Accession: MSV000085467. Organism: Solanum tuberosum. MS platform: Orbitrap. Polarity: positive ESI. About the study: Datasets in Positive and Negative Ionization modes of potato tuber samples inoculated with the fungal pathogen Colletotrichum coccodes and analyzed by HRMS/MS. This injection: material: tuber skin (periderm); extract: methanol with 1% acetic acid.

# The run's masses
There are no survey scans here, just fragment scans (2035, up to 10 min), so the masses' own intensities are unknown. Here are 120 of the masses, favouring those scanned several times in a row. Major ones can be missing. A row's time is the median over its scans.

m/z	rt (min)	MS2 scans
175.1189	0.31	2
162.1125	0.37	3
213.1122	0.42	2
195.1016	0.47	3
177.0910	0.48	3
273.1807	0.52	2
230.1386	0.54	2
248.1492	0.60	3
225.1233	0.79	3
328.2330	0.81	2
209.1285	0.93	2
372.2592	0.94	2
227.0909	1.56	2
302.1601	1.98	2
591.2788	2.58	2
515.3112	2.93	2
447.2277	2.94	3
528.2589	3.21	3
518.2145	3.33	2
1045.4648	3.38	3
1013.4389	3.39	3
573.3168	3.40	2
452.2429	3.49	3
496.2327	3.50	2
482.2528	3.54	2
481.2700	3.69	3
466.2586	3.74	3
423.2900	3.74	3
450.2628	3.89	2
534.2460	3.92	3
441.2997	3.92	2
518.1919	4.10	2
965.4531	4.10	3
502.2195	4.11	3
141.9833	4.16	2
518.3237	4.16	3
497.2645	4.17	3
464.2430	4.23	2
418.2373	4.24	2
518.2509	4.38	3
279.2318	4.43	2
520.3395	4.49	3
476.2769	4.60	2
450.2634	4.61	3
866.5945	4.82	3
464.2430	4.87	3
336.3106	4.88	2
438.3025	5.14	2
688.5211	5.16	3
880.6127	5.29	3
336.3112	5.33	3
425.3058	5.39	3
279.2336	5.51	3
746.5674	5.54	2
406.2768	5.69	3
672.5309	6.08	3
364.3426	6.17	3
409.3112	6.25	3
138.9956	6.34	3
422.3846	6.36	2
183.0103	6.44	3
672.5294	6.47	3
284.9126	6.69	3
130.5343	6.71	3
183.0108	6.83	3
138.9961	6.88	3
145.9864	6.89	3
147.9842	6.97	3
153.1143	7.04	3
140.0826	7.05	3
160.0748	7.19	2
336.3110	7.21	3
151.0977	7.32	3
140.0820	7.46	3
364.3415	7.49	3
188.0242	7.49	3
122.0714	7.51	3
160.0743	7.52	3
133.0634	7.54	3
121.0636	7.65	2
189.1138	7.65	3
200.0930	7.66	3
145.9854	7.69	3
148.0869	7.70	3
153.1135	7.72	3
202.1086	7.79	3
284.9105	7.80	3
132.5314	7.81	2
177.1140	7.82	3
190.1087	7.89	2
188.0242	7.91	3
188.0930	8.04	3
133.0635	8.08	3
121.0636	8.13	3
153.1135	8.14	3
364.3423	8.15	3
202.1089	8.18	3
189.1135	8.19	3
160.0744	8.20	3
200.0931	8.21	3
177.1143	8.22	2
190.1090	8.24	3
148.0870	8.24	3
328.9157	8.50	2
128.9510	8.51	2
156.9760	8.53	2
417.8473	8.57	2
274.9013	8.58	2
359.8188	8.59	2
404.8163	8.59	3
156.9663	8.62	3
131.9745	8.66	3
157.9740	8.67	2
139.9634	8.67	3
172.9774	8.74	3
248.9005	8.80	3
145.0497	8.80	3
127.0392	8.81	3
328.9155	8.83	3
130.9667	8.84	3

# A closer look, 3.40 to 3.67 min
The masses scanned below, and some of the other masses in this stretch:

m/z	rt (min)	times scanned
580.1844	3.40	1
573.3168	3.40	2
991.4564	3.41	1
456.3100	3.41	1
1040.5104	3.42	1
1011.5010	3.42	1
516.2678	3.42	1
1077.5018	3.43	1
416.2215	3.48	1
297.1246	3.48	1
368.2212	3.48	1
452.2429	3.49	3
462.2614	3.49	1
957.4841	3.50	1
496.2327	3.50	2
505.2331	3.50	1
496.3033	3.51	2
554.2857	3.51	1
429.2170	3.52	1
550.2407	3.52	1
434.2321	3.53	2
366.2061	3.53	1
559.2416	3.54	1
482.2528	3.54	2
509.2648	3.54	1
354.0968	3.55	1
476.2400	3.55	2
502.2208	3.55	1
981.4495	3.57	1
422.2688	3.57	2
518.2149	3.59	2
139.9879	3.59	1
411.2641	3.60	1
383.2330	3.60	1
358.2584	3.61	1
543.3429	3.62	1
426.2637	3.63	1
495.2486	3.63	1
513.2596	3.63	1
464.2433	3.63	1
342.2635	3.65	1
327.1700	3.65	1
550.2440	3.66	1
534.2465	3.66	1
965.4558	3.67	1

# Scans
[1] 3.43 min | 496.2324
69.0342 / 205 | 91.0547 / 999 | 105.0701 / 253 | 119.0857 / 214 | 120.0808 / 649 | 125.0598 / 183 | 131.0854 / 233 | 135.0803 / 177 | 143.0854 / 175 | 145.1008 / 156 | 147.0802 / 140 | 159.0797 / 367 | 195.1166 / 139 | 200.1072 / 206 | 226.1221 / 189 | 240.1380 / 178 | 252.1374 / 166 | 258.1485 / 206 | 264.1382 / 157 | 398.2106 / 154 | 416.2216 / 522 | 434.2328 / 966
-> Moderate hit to Cytochalasine, CC1CC=CC2C3OC3(C)C(C)C3C(Cc4ccccc4)N=C(O)C23OC(=O)OC=CC(C)(O)C1=O; C28H33NO7 as [M+H]+. The formula is firmer than the structure. Class: Cytochalasans.
Fragment ions: 434.2328 C27H32NO4+ (loss of CH2O3); 416.2216 C27H30NO3+ (loss of CH4O4); 398.2106 C24H30O5+•; 264.1382 C18H18NO+; 258.1485 C16H20NO2+; 240.1380 C16H18NO+; 200.1072 C13H14NO+; 195.1166 C15H15+; 147.0802 C10H11O+; 145.1008 C11H13+; 143.0854 C11H11+; 135.0803 C9H11O+; 131.0854 C10H11+; 125.0598 C7H9O2+; 120.0808 C8H10N+; 119.0857 C9H11+; 105.0701 C8H9+; 91.0547 C7H7+

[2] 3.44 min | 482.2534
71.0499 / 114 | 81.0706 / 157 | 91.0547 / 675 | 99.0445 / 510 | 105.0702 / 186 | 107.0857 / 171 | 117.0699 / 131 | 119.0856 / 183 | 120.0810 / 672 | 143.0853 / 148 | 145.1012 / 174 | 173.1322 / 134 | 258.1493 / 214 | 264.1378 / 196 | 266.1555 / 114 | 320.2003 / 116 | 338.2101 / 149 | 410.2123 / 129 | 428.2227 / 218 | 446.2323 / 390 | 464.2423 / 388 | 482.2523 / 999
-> Ion formula probably C28H36NO6+. Another ion of the same compound would help confirm this.
Fragment ions: 482.2523 C28H36NO6+ precursor; 446.2323 C28H32NO4+ (loss of 2 H2O); 428.2227 C28H30NO3+ (loss of 3 H2O); 410.2123 C28H28NO2+; 338.2101 C19H30O5+•; 266.1555 C18H20NO+; 258.1493 C16H20NO2+; 173.1322 C13H17+; 145.1012 C11H13+; 143.0853 C11H11+; 120.0810 C8H10N+; 119.0856 C9H11+; 117.0699 C9H9+; 107.0857 C8H11+; 105.0702 C8H9+; 99.0445 C5H7O2+; 91.0547 C7H7+; 81.0706 C6H9+; 71.0499 C4H7O+

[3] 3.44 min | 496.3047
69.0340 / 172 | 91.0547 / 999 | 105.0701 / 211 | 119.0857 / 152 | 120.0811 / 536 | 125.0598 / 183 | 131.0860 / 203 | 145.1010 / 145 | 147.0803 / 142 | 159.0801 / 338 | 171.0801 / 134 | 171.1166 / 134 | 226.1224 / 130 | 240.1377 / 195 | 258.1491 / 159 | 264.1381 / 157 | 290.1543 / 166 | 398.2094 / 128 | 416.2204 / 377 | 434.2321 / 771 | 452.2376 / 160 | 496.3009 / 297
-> Low-mass fragments fit 171.1166 C13H15+, 145.1010 C11H13+, 131.0860 C10H11+, 125.0598 C7H9O2+, 120.0811 C8H10N+, 119.0857 C9H11+, 105.0701 C8H9+, 91.0547 C7H7+, 69.0340 C4H5O+. No formula scored well. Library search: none.

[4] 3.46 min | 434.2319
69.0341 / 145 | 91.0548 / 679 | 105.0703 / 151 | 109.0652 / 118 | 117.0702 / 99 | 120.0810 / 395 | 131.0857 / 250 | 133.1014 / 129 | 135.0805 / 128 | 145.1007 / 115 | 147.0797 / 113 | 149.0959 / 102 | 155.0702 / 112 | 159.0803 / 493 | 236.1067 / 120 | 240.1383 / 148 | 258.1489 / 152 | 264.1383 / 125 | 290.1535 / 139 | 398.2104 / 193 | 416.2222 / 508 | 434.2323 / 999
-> Composition C27H32NO4+; not identified further.
Ranked candidates for C27H31NO4 [M+H]+: Asperchalasin F, CC1=CC(=O)OC1C(C)CC=CC1=C2C(=O)NC(Cc3ccccc3)C2C(C)C(C)C1=O 0.22; other 0.78
Fragment ions: 434.2323 C27H32NO4+ precursor; 416.2222 C27H30NO3+ (loss of H2O); 290.1535 C20H20NO+; 264.1383 C18H18NO+; 258.1489 C16H20NO2+; 240.1383 C16H18NO+; 236.1067 C16H14NO+; 159.0803 C11H11O+; 155.0702 C8H11O3+; 149.0959 C10H13O+; 145.1007 C11H13+; 135.0805 C9H11O+; 133.1014 C10H13+; 131.0857 C10H11+; 120.0810 C8H10N+; 117.0702 C9H9+; 109.0652 C7H9O+; 105.0703 C8H9+; 91.0548 C7H7+; 69.0341 C4H5O+

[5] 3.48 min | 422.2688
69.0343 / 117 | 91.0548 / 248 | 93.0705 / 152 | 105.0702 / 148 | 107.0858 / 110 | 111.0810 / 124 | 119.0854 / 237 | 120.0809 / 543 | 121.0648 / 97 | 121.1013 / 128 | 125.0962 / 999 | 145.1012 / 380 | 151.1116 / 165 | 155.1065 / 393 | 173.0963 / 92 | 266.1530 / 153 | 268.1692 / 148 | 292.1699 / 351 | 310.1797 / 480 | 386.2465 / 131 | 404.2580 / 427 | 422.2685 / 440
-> Composition C27H36NO3+; not identified further.
Fragment ions: 422.2685 C27H36NO3+ precursor; 404.2580 C27H34NO2+ (loss of H2O); 310.1797 C20H24NO2+; 292.1699 C20H22NO+; 268.1692 C18H22NO+; 173.0963 C12H13O+; 155.1065 C9H15O2+; 151.1116 C10H15O+; 145.1012 C11H13+; 125.0962 C8H13O+; 121.1013 C9H13+; 121.0648 C8H9O+; 120.0809 C8H10N+; 119.0854 C9H11+; 111.0810 C7H11O+; 107.0858 C8H11+; 105.0702 C8H9+; 93.0705 C7H9+; 91.0548 C7H7+; 69.0343 C4H5O+

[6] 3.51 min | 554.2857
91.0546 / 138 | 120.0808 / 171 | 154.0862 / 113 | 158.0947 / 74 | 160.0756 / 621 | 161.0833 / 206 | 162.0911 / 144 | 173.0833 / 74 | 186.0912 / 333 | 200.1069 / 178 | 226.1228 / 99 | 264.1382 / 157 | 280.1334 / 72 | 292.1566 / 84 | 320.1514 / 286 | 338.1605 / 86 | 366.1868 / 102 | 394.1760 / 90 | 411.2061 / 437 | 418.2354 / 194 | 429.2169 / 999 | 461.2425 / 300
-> Composition C30H40N3O7+; not identified further.
Fragment ions: 461.2425 C25H35NO7+•; 429.2169 C27H29N2O3+; 418.2354 C22H32N3O5+; 411.2061 C27H27N2O2+; 394.1760 C22H24N3O4+; 338.1605 C17H24NO6+; 280.1334 C18H18NO2+; 264.1382 C18H18NO+; 226.1228 C15H16NO+; 200.1069 C13H14NO+; 186.0912 C12H12NO+; 162.0911 C10H12NO+; 161.0833 C10H11NO+•; 160.0756 C10H10NO+; 154.0862 C8H12NO2+; 120.0808 C8H10N+; 91.0546 C7H7+

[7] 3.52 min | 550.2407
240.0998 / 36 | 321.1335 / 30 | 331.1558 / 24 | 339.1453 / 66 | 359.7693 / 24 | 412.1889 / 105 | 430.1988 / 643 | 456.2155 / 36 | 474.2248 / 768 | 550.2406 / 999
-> C29H37NNaO8+; most likely C29H37NO8 as [M+Na]+. No structure assigned. Likely class: Isoindoles and derivatives.
Ranked candidates for C29H37NO8 [M+Na]+: COC(=O)OC12C(=O)NC(Cc3ccccc3)C1C(C)C1(C)OC1C2C=CCC(C)C(=O)C(C)(O)CC=O 0.41; Cytochalasin Z19, C=C1C(C)C2C(Cc3ccccc3)NC(=O)C2(OC(=O)OC)C(C=CCC(C)C(=O)C(C)(O)CC=O)C1O 0.09; other 0.50
Fragment ions: 550.2406 C29H37NNaO8+ precursor; 474.2248 C27H33NNaO5+ (loss of C2H4O3); 456.2155 C27H31NNaO4+ (loss of C2H6O4); 430.1988 C25H29NNaO4+; 412.1889 C25H27NNaO3+; 339.1453 C17H23O7+; 240.0998 C13H15NNaO2+

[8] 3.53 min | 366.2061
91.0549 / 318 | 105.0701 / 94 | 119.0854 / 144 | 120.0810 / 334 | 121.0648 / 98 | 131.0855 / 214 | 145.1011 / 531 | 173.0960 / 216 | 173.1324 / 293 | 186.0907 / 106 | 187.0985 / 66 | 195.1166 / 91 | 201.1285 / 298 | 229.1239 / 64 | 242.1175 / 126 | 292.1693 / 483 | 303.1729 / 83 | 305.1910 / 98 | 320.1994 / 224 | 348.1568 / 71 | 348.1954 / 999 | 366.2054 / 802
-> Composition C23H28NO3+; not identified further.
Fragment ions: 366.2054 C23H28NO3+ precursor; 348.1954 C23H26NO2+ (loss of H2O); 305.1910 C22H25O+ (loss of CH3NO2); 292.1693 C20H22NO+ (loss of C3H6O2); 242.1175 C15H16NO2+; 201.1285 C14H17O+; 195.1166 C15H15+; 173.1324 C13H17+; 173.0960 C12H13O+; 145.1011 C11H13+; 131.0855 C10H11+; 121.0648 C8H9O+; 120.0810 C8H10N+; 119.0854 C9H11+; 105.0701 C8H9+; 91.0549 C7H7+

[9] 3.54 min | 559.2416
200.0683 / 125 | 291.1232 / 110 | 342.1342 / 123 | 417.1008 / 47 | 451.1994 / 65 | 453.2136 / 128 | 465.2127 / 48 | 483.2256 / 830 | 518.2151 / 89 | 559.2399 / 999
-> Composition C30H36N2NaO7+; not identified further. Another ion of the same compound would help confirm this.
Fragment ions: 559.2399 C30H36N2NaO7+ precursor; 518.2151 C28H33NNaO7+ (loss of C2H3N); 483.2256 C28H32N2NaO4+ (loss of C2H4O3); 453.2136 C24H32NNaO6+•; 451.1994 C27H28N2NaO3+; 342.1342 C19H20NO5+; 291.1232 C16H19O5+; 200.0683 C10H11NNaO2+

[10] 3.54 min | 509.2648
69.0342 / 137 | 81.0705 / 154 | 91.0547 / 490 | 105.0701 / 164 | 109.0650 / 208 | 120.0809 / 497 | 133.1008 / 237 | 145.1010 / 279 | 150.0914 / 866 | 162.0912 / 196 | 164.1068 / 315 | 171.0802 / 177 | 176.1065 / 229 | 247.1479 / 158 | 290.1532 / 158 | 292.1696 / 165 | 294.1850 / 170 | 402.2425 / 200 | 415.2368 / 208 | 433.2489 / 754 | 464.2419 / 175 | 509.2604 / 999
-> Low-mass fragments fit 150.0914 C9H12NO+, 145.1010 C11H13+, 120.0809 C8H10N+, 109.0650 C7H9O+, 105.0701 C8H9+, 91.0547 C7H7+, 81.0705 C6H9+, 69.0342 C4H5O+. No formula scored well. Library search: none.

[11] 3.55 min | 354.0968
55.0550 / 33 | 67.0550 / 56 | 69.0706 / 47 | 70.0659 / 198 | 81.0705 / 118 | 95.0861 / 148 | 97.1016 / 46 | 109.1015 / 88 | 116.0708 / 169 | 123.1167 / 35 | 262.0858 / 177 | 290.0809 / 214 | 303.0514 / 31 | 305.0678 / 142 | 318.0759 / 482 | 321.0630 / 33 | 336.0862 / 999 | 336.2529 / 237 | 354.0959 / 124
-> C19H16NO6+; most likely C19H15NO6 as [M+H]+. No structure assigned.
Fragment ions: 354.0959 C19H16NO6+ precursor; 336.0862 C19H14NO5+ (loss of H2O); 318.0759 C19H12NO4+ (loss of 2 H2O); 305.0678 C18H11NO4+•; 290.0809 C18H12NO3+ (loss of CH2O2 + H2O); 262.0858 C17H12NO2+ (loss of C2H4O4); 81.0705 C6H9+; 70.0659 C4H8N+; 69.0706 C5H9+; 67.0550 C5H7+

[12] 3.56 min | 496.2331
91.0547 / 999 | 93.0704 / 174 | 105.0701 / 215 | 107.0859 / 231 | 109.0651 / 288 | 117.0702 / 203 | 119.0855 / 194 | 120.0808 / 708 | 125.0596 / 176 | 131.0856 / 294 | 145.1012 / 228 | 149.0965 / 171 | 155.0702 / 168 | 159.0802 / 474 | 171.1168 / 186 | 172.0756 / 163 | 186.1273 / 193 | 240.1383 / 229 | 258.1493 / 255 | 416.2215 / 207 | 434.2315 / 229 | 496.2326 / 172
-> Tentatively Cytochalasine, CC1CC=CC2C3OC3(C)C(C)C3C(Cc4ccccc4)NC(=O)C23OC(=O)OC=CC(C)(O)C1=O or a related isomer (C28H33NO7, [M+H]+).
Ranked candidates for C28H33NO7 [M+H]+: Cytochalasine, CC1CC=CC2C3OC3(C)C(C)C3C(Cc4ccccc4)NC(=O)C23OC(=O)OC=CC(C)(O)C1=O 0.14; CC1=C(C)C2C(Cc3ccccc3)NC(=O)C23OC(=O)OC=CC(C)(O)C(=O)C(C)CC=CC3C1O 0.10; other 0.76
Fragment ions: 496.2326 C28H34NO7+ precursor; 416.2215 C27H30NO3+ (loss of CH4O4); 258.1493 C16H20NO2+; 240.1383 C16H18NO+; 186.1273 C13H16N+; 172.0756 C11H10NO+; 171.1168 C13H15+; 159.0802 C11H11O+; 155.0702 C8H11O3+; 149.0965 C10H13O+; 145.1012 C11H13+; 131.0856 C10H11+; 125.0596 C7H9O2+; 120.0808 C8H10N+; 119.0855 C9H11+; 117.0702 C9H9+; 109.0651 C7H9O+; 107.0859 C8H11+; 105.0701 C8H9+; 93.0704 C7H9+; 91.0547 C7H7+

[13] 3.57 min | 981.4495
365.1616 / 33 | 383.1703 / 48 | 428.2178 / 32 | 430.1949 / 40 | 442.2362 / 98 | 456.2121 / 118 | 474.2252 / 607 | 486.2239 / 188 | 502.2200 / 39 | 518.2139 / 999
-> C56H66N2NaO12+; most likely C28H33NO6 as [2M+Na]+. No structure assigned. Another ion of the same compound would help confirm this.
Fragment ions: 518.2139 C37H28NO2+; 486.2239 C37H28N+; 474.2252 C27H33NNaO5+; 442.2362 C27H33NNaO3+; 383.1703 C19H27O8+

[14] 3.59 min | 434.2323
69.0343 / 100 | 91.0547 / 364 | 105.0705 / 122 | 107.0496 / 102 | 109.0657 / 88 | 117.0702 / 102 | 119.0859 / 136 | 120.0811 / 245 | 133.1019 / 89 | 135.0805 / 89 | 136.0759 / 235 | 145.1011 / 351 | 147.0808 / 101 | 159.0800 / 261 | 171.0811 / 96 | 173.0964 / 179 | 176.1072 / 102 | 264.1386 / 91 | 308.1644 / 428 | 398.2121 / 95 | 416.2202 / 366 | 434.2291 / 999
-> Losses from the precursor: 2 H2O to 398.2121. Low-mass fragments fit 145.1011 C11H13+, 136.0759 C8H10NO+, 135.0805 C9H11O+, 133.1019 C10H13+, 120.0811 C8H10N+, 119.0859 C9H11+, 117.0702 C9H9+, 109.0657 C7H9O+, 107.0496 C7H7O+, 105.0705 C8H9+, 91.0547 C7H7+, 69.0343 C4H5O+. No formula scored well. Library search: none.

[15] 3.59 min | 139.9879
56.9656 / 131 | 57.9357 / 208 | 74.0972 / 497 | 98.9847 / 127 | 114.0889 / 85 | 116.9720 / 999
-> Likely inorganic or metal-containing ion. A better scan would help confirm this.

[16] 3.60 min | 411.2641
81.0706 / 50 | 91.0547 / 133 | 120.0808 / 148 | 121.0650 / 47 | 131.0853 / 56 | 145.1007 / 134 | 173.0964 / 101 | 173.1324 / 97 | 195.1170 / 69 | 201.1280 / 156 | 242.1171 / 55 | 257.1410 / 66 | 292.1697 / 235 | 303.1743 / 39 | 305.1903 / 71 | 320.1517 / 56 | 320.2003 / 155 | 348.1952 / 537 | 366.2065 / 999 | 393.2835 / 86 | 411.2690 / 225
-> Losses from the precursor: C2H7N to 366.2065. Candidate ion formulas, none certain: C25H35N2O3+, score 0.63. If right, neutral C25H34N2O3, [M+H]+. Under C25H35N2O3+: fragment formulas: 366.2065 C23H28NO3+, 348.1952 C23H26NO2+, 305.1903 C22H25O+, 292.1697 C20H22NO+, 201.1280 C14H17O+, 195.1170 C15H15+, 173.1324 C13H17+, 173.0964 C12H13O+, 145.1007 C11H13+, 131.0853 C10H11+, 121.0650 C8H9O+, 120.0808 C8H10N+, 91.0547 C7H7+, 81.0706 C6H9+. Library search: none.

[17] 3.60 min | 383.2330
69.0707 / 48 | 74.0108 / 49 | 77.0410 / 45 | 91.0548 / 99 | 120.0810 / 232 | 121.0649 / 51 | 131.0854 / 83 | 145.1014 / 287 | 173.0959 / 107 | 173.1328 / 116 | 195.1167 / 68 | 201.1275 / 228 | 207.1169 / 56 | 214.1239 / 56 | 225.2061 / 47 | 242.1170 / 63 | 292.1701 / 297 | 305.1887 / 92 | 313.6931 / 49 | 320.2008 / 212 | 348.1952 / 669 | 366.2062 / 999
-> C23H31N2O3+; most likely C23H27NO3 as [M+NH4]+. No structure assigned. Likely class: Isoindoles and derivatives.
Fragment ions: 366.2062 C23H28NO3+ (loss of NH3); 320.2008 C22H26NO+ (loss of CH5NO2); 292.1701 C20H22NO+ (loss of C3H9NO2); 214.1239 C14H16NO+; 207.1169 C16H15+; 201.1275 C14H17O+; 195.1167 C15H15+; 173.1328 C13H17+; 173.0959 C12H13O+; 145.1014 C11H13+; 131.0854 C10H11+; 121.0649 C8H9O+; 120.0810 C8H10N+; 91.0548 C7H7+; 69.0707 C5H9+

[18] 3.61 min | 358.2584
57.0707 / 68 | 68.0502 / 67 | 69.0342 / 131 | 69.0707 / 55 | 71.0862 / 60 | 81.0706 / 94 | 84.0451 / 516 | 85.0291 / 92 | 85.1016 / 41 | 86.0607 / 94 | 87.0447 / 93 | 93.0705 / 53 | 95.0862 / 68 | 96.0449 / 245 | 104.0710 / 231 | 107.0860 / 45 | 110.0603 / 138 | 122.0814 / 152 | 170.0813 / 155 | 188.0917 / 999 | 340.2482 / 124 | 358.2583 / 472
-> Composition C19H36NO5+; not identified further.
Fragment ions: 358.2583 C19H36NO5+ precursor; 340.2482 C19H34NO4+ (loss of H2O); 188.0917 C8H14NO4+; 170.0813 C8H12NO3+; 122.0814 C4H12NO3+; 110.0603 C6H8NO+; 107.0860 C8H11+; 104.0710 C4H10NO2+; 96.0449 C5H6NO+; 95.0862 C7H11+; 93.0705 C7H9+; 87.0447 C4H7O2+; 86.0607 C4H8NO+; 85.1016 C6H13+; 85.0291 C4H5O2+; 84.0451 C4H6NO+; 81.0706 C6H9+; 71.0862 C5H11+; 69.0707 C5H9+; 69.0342 C4H5O+; 68.0502 C4H6N+; 57.0707 C4H9+

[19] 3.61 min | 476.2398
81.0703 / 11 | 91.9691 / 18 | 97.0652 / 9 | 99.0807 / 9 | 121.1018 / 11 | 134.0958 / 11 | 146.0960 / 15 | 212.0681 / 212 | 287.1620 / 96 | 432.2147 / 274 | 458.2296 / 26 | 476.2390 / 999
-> Candidate ion formulas, none certain: C22H39NO8P+, score 0.79; C24H34N3O7+, score 0.10. If right, neutral C22H38NO8P, [M+H]+. Under C22H39NO8P+: fragments: 458.2296 C22H37NO7P+, 432.2147 C20H35NO7P+, 287.1620 C11H28O6P+, 212.0681 C6H15NO5P+, 146.0960 C10H12N+. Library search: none.

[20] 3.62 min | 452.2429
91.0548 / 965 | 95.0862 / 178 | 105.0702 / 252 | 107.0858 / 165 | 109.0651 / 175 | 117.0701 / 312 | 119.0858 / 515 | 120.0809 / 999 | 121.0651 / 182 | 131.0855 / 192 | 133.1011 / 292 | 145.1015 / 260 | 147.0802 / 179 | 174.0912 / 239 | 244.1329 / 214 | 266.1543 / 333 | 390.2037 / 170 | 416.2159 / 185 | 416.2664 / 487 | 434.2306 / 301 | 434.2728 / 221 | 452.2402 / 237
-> Composition C27H34NO5+; not identified further. May be an in-source fragment.
Fragment ions: 452.2402 C27H34NO5+ precursor; 266.1543 C18H20NO+; 244.1329 C15H18NO2+; 174.0912 C11H12NO+; 147.0802 C10H11O+; 145.1015 C11H13+; 133.1011 C10H13+; 131.0855 C10H11+; 121.0651 C8H9O+; 120.0809 C8H10N+; 119.0858 C9H11+; 117.0701 C9H9+; 109.0651 C7H9O+; 107.0858 C8H11+; 105.0702 C8H9+; 95.0862 C7H11+; 91.0548 C7H7+

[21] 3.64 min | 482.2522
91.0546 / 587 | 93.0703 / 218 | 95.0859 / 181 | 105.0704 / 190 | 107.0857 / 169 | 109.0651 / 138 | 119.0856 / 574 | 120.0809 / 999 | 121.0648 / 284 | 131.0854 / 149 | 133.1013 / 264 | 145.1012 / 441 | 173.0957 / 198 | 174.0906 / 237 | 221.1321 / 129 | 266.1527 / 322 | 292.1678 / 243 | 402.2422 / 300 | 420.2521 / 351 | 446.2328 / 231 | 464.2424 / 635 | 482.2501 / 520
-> Losses from the precursor: H2O to 464.2424, 2 H2O to 446.2328. Candidate ion formulas, none certain: C28H36NO6+, score 0.78. Under C28H36NO6+: peaks explained: 464.2424 C28H34NO5+, 446.2328 C28H32NO4+, 402.2422 C27H32NO2+, 221.1321 C17H17+, 173.0957 C12H13O+, 145.1012 C11H13+, 133.1013 C10H13+, 131.0854 C10H11+, 121.0648 C8H9O+, 120.0809 C8H10N+, 119.0856 C9H11+, 109.0651 C7H9O+, 107.0857 C8H11+, 105.0704 C8H9+, 95.0859 C7H11+, 93.0703 C7H9+, 91.0546 C7H7+. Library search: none.

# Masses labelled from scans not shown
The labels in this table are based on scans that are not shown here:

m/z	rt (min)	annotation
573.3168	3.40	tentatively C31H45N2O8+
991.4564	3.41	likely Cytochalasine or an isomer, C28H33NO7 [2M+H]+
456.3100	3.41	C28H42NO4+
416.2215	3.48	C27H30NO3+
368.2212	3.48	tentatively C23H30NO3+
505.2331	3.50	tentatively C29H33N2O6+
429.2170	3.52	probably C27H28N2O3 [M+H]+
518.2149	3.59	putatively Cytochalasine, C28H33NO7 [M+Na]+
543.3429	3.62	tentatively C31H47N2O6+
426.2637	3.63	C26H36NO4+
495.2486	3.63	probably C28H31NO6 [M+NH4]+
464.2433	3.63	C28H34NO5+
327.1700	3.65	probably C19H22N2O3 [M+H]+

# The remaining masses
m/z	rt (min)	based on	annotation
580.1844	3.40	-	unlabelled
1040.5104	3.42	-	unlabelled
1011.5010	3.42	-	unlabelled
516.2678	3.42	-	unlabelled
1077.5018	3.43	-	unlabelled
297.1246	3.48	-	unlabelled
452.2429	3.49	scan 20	probably C27H34NO5+
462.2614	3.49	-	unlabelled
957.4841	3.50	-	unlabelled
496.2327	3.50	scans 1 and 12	tentatively Cytochalasine or an isomer, C28H33NO7 [M+H]+
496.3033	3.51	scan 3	unlabelled
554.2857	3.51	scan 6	C30H40N3O7+
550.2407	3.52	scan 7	probably C29H37NO8 [M+Na]+
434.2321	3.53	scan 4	C27H32NO4+
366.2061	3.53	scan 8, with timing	probably [M+H]+ of the molecule that gives 383.2330 (C23H27NO3)
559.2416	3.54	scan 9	probably C30H36N2NaO7+
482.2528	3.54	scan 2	tentatively C28H36NO6+
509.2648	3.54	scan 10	unlabelled
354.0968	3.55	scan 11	probably C19H15NO6 [M+H]+
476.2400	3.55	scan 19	unlabelled
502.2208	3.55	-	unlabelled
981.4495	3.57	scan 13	probably C28H33NO6 [2M+Na]+
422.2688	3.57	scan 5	C27H36NO3+
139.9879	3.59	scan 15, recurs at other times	probably an inorganic or metal-containing ion (perhaps background, or a peak's tail)
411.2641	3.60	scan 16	unlabelled
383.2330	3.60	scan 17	probably C23H27NO3 [M+NH4]+
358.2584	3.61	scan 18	C19H36NO5+
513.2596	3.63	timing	probably [M+NH4]+ of the molecule that gives 518.2149 (putatively Cytochalasine)
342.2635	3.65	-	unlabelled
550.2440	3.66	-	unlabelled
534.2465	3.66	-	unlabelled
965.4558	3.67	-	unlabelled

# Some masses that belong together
- At 3.59 min, 2 masses probably come from one molecule, putatively Cytochalasine (C28H33NO7): 518.2149 [M+Na]+ and 513.2596 [M+NH4]+.
- At 3.60 min, 2 masses probably come from one molecule, C23H27NO3: 383.2330 [M+NH4]+ and 366.2061 [M+H]+.